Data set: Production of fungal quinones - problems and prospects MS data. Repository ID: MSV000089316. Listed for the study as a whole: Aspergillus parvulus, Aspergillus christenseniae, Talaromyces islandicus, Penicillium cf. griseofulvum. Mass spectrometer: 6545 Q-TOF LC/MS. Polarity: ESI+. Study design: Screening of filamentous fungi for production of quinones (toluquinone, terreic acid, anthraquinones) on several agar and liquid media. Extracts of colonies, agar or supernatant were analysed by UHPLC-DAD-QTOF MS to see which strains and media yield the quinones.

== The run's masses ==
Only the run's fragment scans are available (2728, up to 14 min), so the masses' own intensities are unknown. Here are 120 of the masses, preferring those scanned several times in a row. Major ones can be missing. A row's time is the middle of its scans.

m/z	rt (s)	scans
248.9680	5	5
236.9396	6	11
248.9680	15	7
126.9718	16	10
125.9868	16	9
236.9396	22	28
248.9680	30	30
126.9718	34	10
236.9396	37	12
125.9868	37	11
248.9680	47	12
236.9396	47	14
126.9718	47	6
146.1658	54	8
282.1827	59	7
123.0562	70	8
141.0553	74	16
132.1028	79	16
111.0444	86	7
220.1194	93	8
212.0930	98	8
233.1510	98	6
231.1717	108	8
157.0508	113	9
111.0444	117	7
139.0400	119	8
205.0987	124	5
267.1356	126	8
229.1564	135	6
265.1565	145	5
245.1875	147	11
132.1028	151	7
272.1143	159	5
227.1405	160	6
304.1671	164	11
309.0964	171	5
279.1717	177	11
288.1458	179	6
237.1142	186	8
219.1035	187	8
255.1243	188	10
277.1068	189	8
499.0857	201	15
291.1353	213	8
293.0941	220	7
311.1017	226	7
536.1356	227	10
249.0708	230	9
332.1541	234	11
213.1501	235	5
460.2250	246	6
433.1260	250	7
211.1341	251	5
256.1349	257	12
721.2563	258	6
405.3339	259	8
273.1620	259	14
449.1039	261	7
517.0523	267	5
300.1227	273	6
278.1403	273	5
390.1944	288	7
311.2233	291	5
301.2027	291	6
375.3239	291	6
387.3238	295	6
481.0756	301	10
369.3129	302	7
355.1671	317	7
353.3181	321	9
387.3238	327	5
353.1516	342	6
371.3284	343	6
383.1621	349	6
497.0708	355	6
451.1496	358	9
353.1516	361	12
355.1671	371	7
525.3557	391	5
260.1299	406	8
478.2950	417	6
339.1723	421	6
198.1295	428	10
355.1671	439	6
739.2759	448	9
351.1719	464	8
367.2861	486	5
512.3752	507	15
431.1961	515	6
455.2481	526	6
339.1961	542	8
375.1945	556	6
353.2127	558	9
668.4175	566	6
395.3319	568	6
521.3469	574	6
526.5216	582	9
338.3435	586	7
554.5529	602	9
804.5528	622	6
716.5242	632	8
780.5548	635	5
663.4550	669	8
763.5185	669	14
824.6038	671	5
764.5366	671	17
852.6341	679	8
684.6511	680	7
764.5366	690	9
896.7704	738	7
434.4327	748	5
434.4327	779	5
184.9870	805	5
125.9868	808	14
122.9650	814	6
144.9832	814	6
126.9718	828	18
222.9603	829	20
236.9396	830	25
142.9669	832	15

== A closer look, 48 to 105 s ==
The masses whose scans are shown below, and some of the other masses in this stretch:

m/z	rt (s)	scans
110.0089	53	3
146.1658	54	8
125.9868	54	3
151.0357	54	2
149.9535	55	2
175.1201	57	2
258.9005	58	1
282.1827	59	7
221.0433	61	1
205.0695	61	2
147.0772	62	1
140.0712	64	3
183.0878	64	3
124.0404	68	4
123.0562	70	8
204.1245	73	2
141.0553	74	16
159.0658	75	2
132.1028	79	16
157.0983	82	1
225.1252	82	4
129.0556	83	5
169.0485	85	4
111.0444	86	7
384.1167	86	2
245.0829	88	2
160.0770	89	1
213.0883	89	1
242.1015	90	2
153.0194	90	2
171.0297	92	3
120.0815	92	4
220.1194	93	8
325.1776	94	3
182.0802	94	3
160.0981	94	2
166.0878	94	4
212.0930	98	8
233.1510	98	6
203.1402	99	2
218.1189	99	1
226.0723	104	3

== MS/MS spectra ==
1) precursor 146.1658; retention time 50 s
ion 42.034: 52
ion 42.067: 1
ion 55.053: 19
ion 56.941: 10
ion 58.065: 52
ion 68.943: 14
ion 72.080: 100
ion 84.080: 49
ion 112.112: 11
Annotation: [M+H]+ of spermidine (C7H19N3); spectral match. NCCCCNCCCN. Class: Organonitrogen compounds.
Peak assignments:
  42.034: C2H4N+
  55.053: C4H7+
  58.065: C3H8N+ loss of C4H12N2
  72.080: C4H10N+ (piece *CCCCN)

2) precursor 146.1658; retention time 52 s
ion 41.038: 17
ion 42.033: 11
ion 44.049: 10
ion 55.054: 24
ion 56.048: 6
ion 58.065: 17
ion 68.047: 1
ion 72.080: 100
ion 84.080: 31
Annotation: [M+H]+, C7H19N3, NCCCCNCCCN, spermidine [level 2]. (Organic nitrogen compounds / Organonitrogen compounds).
Peak assignments:
  41.038: C3H5+
  42.033: C2H4N+
  44.049: C2H6N+ loss of C5H14N2
  55.054: C4H7+
  58.065: C3H8N+ loss of C4H12N2
  72.080: C4H10N+ (piece *CCCCN)

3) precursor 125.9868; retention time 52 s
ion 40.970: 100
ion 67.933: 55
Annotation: Reads as inorganic or metal-containing ion. This scan alone may not settle the call.

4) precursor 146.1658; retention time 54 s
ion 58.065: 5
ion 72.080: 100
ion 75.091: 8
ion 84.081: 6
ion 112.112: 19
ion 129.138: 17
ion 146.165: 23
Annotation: C7H19N3, seen as [M+H]+. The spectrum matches spermidine, NCCCCNCCCN (MSI level 2). Belongs to Organonitrogen compounds.
Peak assignments:
  58.065: C3H8N+ loss of C4H12N2
  72.080: C4H10N+ (piece *CCCCN)
  75.091: C3H11N2+ loss of C4H9N
  129.138: C7H17N2+ loss of NH3
  146.165: C7H20N3+ precursor

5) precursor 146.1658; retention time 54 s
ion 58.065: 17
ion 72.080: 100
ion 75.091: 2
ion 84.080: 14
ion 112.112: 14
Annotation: Neutral formula C7H19N3 ([M+H]+); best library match spermidine, SMILES NCCCCNCCCN. Compound class: Organic nitrogen compounds / Organonitrogen compounds.
Peak assignments:
  58.065: C3H8N+ loss of C4H12N2
  72.080: C4H10N+ (piece *CCCCN)
  75.091: C3H11N2+ loss of C4H9N

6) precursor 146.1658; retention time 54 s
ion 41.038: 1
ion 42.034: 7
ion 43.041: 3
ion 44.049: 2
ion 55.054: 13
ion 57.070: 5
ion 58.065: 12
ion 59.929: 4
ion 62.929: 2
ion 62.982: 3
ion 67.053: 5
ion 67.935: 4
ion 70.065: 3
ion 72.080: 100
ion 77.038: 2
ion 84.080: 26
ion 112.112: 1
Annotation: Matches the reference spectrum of spermidine. Formula C7H19N3, ion [M+H]+, structure NCCCCNCCCN. Class: Organic nitrogen compounds / Organonitrogen compounds.
Peak assignments:
  41.038: C3H5+
  42.034: C2H4N+
  44.049: C2H6N+ loss of C5H14N2
  55.054: C4H7+
  58.065: C3H8N+ loss of C4H12N2
  70.065: C4H8N+
  72.080: C4H10N+ (piece *CCCCN)

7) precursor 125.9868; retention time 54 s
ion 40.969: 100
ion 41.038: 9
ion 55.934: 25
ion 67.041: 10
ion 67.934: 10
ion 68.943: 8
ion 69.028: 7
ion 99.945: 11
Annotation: Reads as inorganic or metal-containing ion.

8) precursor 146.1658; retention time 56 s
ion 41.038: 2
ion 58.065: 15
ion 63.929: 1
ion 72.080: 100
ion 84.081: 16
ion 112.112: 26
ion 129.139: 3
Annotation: spermidine, NCCCCNCCCN; C7H19N3, [M+H]+. No standard was run. Likely class: Organonitrogen compounds.
Structure candidates for C7H19N3 [M+H]+, most likely first:
  spermidine, NCCCCNCCCN (94%)
  not listed (6%)
Peak assignments:
  58.065: C3H8N+ loss of C4H12N2
  72.080: C4H10N+ (piece *CCCCN)

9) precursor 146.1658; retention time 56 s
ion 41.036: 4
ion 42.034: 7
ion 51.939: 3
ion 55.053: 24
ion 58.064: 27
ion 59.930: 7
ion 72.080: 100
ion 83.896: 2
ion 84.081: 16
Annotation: C7H19N3, seen as [M+H]+. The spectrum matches spermidine, NCCCCNCCCN (MSI level 2). (Organonitrogen compounds).
Peak assignments:
  42.034: C2H4N+
  55.053: C4H7+
  58.064: C3H8N+ loss of C4H12N2
  72.080: C4H10N+ (piece *CCCCN)

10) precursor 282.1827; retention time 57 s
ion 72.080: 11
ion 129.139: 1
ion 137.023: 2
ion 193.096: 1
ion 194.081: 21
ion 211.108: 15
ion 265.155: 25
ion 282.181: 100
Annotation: C14H24N3O3+; most likely C14H23N3O3 as [M+H]+. No structure assigned. Likely class: Benzene and substituted derivatives.
Peak assignments:
  72.080: C4H10N+
  137.023: C7H5O3+ loss of C7H19N3
  194.081: C10H12NO3+ loss of C4H12N2
  211.108: C10H15N2O3+ loss of C4H9N
  265.155: C14H21N2O3+ loss of NH3
  282.181: C14H24N3O3+ precursor

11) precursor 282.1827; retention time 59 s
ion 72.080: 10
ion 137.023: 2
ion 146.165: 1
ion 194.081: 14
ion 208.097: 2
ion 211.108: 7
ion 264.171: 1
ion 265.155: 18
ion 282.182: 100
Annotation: C14H24N3O3+; most likely C14H23N3O3 as [M+H]+. No structure assigned. Likely class: Benzene and substituted derivatives.
Peak assignments:
  72.080: C4H10N+
  137.023: C7H5O3+ loss of C7H19N3
  146.165: C7H20N3+ loss of C7H4O3
  194.081: C10H12NO3+ loss of C4H12N2
  208.097: C11H14NO3+ loss of C3H10N2
  211.108: C10H15N2O3+ loss of C4H9N
  265.155: C14H21N2O3+ loss of NH3
  282.182: C14H24N3O3+ precursor

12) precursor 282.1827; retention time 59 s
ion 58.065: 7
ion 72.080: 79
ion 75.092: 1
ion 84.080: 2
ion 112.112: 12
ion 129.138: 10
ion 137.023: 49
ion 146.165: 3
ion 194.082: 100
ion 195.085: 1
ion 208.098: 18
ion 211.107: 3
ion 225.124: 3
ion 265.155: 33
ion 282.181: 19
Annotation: C14H24N3O3+; most likely C14H23N3O3 as [M+H]+. No structure assigned. Likely class: Benzene and substituted derivatives.
Peak assignments:
  58.065: C3H8N+
  72.080: C4H10N+
  112.112: C7H14N+ loss of C7H10N2O3
  129.138: C7H17N2+ loss of C7H7NO3
  137.023: C7H5O3+ loss of C7H19N3
  194.082: C10H12NO3+ loss of C4H12N2
  265.155: C14H21N2O3+ loss of NH3
  282.181: C14H24N3O3+ precursor

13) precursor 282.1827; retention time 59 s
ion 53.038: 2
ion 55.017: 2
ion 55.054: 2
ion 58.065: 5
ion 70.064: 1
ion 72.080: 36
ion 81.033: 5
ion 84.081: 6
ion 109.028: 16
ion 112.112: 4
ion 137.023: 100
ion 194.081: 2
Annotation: C14H24N3O3+; most likely C14H23N3O3 as [M+H]+. No structure assigned. Likely class: Benzene and substituted derivatives.
Structure candidates for C14H23N3O3 [M+H]+, most likely first:
  N-[3-(4-aminobutylamino)propyl]-2,3-dihydroxybenzamide, NCCCCNCCCNC(=O)c1cccc(O)c1O (9%)
  N-[3-(4-aminobutylamino)propyl]-3,4-dihydroxybenzamide, NCCCCNCCCNC(=O)c1ccc(O)c(O)c1 (9%)
  NCCCCNCCCNC(=O)c1cc(O)ccc1O (in silico) (6%)
  NCCCNCCCCNC(=O)c1cc(O)ccc1O (in silico) (3%)
  not listed (73%)
Peak assignments:
  58.065: C3H8N+
  72.080: C4H10N+
  81.033: C5H5O+
  84.081: C5H10N+ loss of C9H14N2O3
  109.028: C6H5O2+ loss of C8H19N3O
  137.023: C7H5O3+ loss of C7H19N3

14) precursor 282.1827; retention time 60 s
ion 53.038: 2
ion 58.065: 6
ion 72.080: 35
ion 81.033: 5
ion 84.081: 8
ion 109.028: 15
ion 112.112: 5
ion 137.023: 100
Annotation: C14H24N3O3+; most likely C14H23N3O3 as [M+H]+. No structure assigned. Likely class: Benzene and substituted derivatives.
Structure candidates for C14H23N3O3 [M+H]+, most likely first:
  N-[3-(4-aminobutylamino)propyl]-2,3-dihydroxybenzamide, NCCCCNCCCNC(=O)c1cccc(O)c1O (9%)
  N-[3-(4-aminobutylamino)propyl]-3,4-dihydroxybenzamide, NCCCCNCCCNC(=O)c1ccc(O)c(O)c1 (9%)
  NCCCCNCCCNC(=O)c1cc(O)ccc1O (in silico) (6%)
  NCCCNCCCCNC(=O)c1cc(O)ccc1O (in silico) (3%)
  not listed (73%)
Peak assignments:
  58.065: C3H8N+
  72.080: C4H10N+
  81.033: C5H5O+
  84.081: C5H10N+ loss of C9H14N2O3
  109.028: C6H5O2+ loss of C8H19N3O
  112.112: C7H14N+ loss of C7H10N2O3
  137.023: C7H5O3+ loss of C7H19N3

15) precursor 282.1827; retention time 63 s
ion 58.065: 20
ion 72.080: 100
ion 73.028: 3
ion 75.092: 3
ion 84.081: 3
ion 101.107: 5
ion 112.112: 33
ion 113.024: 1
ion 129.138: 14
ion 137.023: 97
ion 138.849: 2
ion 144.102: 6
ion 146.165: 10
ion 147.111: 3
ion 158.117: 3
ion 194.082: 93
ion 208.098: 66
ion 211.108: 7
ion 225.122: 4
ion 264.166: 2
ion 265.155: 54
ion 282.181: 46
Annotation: C14H24N3O3+; most likely C14H23N3O3 as [M+H]+. No structure assigned. Likely class: Benzene and substituted derivatives.
Peak assignments:
  58.065: C3H8N+
  72.080: C4H10N+
  101.107: C5H13N2+ loss of C9H11NO3
  112.112: C7H14N+ loss of C7H10N2O3
  129.138: C7H17N2+ loss of C7H7NO3
  137.023: C7H5O3+ loss of C7H19N3
  144.102: C7H14NO2+ loss of C7H10N2O
  146.165: C7H20N3+ loss of C7H4O3
  194.082: C10H12NO3+ loss of C4H12N2
  265.155: C14H21N2O3+ loss of NH3
  282.181: C14H24N3O3+ precursor

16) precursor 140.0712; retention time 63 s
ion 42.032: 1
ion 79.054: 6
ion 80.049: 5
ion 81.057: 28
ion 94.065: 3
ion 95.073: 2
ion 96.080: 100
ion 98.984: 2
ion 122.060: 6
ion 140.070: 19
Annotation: C7H10NO2+; most likely C7H9NO2 as [M+H]+. No structure assigned. Likely class: Pyrroles.
Peak assignments:
  79.054: C6H7+ loss of CH3NO2
  80.049: C5H6N+ loss of C2H4O2
  96.080: C6H10N+ loss of CO2
  122.060: C7H8NO+ loss of H2O
  140.070: C7H10NO2+ precursor

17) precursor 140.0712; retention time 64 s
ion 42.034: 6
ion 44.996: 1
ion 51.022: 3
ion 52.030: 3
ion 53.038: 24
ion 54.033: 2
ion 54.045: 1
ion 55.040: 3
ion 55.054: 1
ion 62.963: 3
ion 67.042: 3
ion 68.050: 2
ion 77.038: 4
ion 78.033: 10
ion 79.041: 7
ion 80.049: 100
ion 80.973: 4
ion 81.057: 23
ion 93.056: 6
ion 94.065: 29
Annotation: C7H10NO2+; most likely C7H9NO2 as [M+H]+. No structure assigned.
Peak assignments:
  42.034: C2H4N+ loss of C5H6O2
  53.038: C4H5+ loss of C3H5NO2
  78.033: C5H4N+ loss of C2H6O2
  80.049: C5H6N+ loss of C2H4O2
  94.065: C6H8N+ loss of CH2O2

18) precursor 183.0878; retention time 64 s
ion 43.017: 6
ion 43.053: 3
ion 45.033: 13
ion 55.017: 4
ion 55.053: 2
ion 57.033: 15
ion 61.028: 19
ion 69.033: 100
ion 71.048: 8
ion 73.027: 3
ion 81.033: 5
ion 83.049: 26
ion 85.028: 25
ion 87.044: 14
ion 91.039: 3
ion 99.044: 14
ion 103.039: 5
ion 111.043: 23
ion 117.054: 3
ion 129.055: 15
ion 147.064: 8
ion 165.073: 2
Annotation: Formula C6H14O6, ion [M+H]+. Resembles Mannitol (OCC(O)C(O)C(O)C(O)CO) but not peak for peak; possibly an isomer. Class: Organooxygen compounds.
Peak assignments:
  55.017: C3H3O+
  55.053: C4H7+
  57.033: C3H5O+
  61.028: C2H5O2+ loss of C4H10O4
  69.033: C4H5O+
  71.048: C4H7O+
  73.027: C3H5O2+
  81.033: C5H5O+
  83.049: C5H7O+
  85.028: C4H5O2+
  87.044: C4H7O2+
  91.039: C3H7O3+ loss of C3H8O3
  99.044: C5H7O2+
  103.039: C4H7O3+
  111.043: C6H7O2+
  117.054: C5H9O3+
  129.055: C6H9O3+ loss of 3 H2O
  147.064: C6H11O4+ loss of 2 H2O

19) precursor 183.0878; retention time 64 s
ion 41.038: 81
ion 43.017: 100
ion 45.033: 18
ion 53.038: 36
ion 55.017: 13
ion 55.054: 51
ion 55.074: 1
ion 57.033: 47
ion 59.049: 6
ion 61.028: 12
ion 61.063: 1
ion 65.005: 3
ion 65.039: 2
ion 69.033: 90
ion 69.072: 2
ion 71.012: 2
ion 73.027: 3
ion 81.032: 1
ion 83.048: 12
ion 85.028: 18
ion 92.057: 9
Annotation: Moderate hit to Mannitol, OCC(O)C(O)C(O)C(O)CO; C6H14O6 as [M+H]+. The formula is firmer than the structure. Belongs to Organic oxygen compounds > Organooxygen compounds.
Peak assignments:
  41.038: C3H5+
  43.017: C2H3O+
  45.033: C2H5O+ loss of C4H10O5
  53.038: C4H5+
  55.017: C3H3O+
  55.054: C4H7+
  57.033: C3H5O+
  59.049: C3H7O+ loss of C3H8O5
  61.028: C2H5O2+ loss of C4H10O4
  69.033: C4H5O+
  73.027: C3H5O2+
  81.032: C5H5O+
  85.028: C4H5O2+

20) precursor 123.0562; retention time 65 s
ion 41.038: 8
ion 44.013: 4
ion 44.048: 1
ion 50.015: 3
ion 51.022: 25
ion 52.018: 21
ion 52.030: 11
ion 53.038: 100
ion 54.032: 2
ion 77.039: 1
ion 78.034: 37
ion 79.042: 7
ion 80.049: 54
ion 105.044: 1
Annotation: [M+H]+ of Nicotinamide (C6H6N2O); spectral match. n1cccc(C(=N)O)c1 Regioisomers cannot be ruled out by MS2. Compound class: Organoheterocyclic compounds / Pyridines and derivatives.
Peak assignments:
  41.038: C3H5+ loss of C3H2N2O
  51.022: C4H3+ loss of C2H4N2O
  52.018: C3H2N+ loss of C3H5NO
  53.038: C4H5+ loss of C2H2N2O
  78.034: C5H4N+ loss of CH3NO
  80.049: C5H6N+ loss of HNCO

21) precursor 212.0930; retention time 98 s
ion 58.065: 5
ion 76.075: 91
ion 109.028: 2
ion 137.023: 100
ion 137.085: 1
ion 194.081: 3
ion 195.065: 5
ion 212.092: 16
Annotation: C10H14NO4+; most likely C10H13NO4 as [M+H]+. No structure assigned. Likely class: Benzene and substituted derivatives.
Structure candidates for C10H13NO4 [M+H]+, most likely first:
  2,3-dihydroxy-N-(3-hydroxypropyl)benzamide, O=C(NCCCO)c1cccc(O)c1O (25%)
  2,5-dihydroxy-N-(3-hydroxypropyl)benzamide, O=C(NCCCO)c1cc(O)ccc1O (in silico) (3%)
  not listed (72%)
Peak assignments:
  58.065: C3H8N+ loss of C7H6O4
  76.075: C3H10NO+ loss of C7H4O3
  137.023: C7H5O3+ loss of C3H9NO
  195.065: C10H11O4+ loss of NH3
  212.092: C10H14NO4+ precursor

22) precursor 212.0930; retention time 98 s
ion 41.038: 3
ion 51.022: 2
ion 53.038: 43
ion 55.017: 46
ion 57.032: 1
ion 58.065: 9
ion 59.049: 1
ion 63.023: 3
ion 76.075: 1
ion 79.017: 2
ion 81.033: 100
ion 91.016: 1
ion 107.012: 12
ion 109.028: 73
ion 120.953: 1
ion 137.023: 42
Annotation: Ion formula C10H14NO4+; adduct and structure open. Likely class: Benzene and substituted derivatives.
Peak assignments:
  53.038: C4H5+ loss of C6H9NO4
  55.017: C3H3O+ loss of C7H11NO3
  58.065: C3H8N+ loss of C7H6O4
  81.033: C5H5O+ loss of C5H9NO3
  109.028: C6H5O2+ loss of C4H9NO2
  137.023: C7H5O3+ loss of C3H9NO

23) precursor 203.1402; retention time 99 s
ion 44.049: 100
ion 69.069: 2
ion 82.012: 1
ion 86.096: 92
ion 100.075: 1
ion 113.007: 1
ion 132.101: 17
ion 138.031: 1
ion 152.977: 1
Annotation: Ion formula C9H19N2O3+; adduct and structure open. Likely class: Carboxylic acids and derivatives.
Peak assignments:
  44.049: C2H6N+ loss of C7H13NO3
  86.096: C5H12N+ loss of C4H7NO3
  132.101: C6H14NO2+ loss of C3H5NO

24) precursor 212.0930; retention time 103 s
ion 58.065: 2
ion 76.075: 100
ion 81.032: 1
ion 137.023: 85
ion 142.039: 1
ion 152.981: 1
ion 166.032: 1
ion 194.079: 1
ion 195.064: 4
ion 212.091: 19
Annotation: C10H14NO4+; most likely C10H13NO4 as [M+H]+. No structure assigned. Likely class: Benzene and substituted derivatives.
Structure candidates for C10H13NO4 [M+H]+, most likely first:
  2,3-dihydroxy-N-(3-hydroxypropyl)benzamide, O=C(NCCCO)c1cccc(O)c1O (25%)
  2,5-dihydroxy-N-(3-hydroxypropyl)benzamide, O=C(NCCCO)c1cc(O)ccc1O (in silico) (3%)
  not listed (72%)
Peak assignments:
  76.075: C3H10NO+ loss of C7H4O3
  137.023: C7H5O3+ loss of C3H9NO
  195.064: C10H11O4+ loss of NH3
  212.091: C10H14NO4+ precursor

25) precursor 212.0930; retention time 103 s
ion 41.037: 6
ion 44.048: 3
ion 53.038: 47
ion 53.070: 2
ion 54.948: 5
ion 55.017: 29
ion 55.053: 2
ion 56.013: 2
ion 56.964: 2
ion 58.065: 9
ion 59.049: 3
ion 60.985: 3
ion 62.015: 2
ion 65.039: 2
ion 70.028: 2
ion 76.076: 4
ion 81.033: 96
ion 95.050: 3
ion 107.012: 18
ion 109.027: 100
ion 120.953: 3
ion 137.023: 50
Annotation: Ion formula C10H14NO4+; adduct and structure open. Likely class: Benzene and substituted derivatives.
Peak assignments:
  53.038: C4H5+ loss of C6H9NO4
  55.017: C3H3O+ loss of C7H11NO3
  58.065: C3H8N+ loss of C7H6O4
  81.033: C5H5O+ loss of C5H9NO3
  109.027: C6H5O2+ loss of C4H9NO2
  137.023: C7H5O3+ loss of C3H9NO

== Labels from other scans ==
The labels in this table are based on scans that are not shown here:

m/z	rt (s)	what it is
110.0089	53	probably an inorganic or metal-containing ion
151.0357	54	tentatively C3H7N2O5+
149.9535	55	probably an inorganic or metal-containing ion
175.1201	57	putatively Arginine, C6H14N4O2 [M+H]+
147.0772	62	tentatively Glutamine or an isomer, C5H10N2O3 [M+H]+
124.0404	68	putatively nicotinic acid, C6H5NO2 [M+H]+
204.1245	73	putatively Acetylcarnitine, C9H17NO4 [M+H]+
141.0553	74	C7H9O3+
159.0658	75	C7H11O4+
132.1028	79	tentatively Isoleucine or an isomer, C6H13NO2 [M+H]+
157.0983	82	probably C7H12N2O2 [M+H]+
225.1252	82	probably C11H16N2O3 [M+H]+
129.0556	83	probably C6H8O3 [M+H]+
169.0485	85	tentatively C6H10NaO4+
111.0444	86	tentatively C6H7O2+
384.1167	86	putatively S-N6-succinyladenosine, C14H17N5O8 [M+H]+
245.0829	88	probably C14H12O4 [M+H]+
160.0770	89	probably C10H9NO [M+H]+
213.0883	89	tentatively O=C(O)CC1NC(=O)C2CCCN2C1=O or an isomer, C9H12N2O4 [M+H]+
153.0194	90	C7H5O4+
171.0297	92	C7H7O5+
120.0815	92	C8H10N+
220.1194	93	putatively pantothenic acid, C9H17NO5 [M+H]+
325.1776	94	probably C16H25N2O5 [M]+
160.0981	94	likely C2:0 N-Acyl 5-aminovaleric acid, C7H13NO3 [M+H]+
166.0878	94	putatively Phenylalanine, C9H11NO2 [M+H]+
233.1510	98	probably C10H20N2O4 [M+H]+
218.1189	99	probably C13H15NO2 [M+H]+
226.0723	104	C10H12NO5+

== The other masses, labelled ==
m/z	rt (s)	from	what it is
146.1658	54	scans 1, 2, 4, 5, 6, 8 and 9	putatively spermidine, C7H19N3 [M+H]+
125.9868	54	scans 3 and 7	probably an inorganic or metal-containing ion
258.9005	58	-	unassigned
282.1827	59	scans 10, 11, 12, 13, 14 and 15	probably C14H23N3O3 [M+H]+
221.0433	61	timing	probably [M+K]+ of the molecule that gives 183.0878 (tentatively Mannitol or an isomer)
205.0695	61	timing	probably [M+Na]+ of the molecule that gives 183.0878 (tentatively Mannitol or an isomer)
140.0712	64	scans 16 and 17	probably C7H9NO2 [M+H]+
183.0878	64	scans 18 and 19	tentatively Mannitol or an isomer, C6H14O6 [M+H]+
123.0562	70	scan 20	putatively Nicotinamide, C6H6N2O [M+H]+
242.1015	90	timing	probably [M+Na]+ of the molecule that gives 220.1194 (putatively pantothenic acid)
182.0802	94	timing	probably [M+Na]+ of the molecule that gives 160.0981 (likely C2:0 N-Acyl 5-aminovaleric acid)
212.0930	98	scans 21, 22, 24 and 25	probably C10H13NO4 [M+H]+
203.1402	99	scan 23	C9H19N2O3+

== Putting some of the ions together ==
- At 64 s, 3 masses probably come from one molecule, tentatively Mannitol or an isomer (C6H14O6): 183.0878 [M+H]+, 205.0695 [M+Na]+ and 221.0433 [M+K]+.
- At 93 s, 2 masses probably come from one molecule, putatively pantothenic acid (C9H17NO5): 220.1194 [M+H]+ and 242.1015 [M+Na]+.
- At 94 s, 2 masses probably come from one molecule, likely C2:0 N-Acyl 5-aminovaleric acid (C7H13NO3): 160.0981 [M+H]+ and 182.0802 [M+Na]+.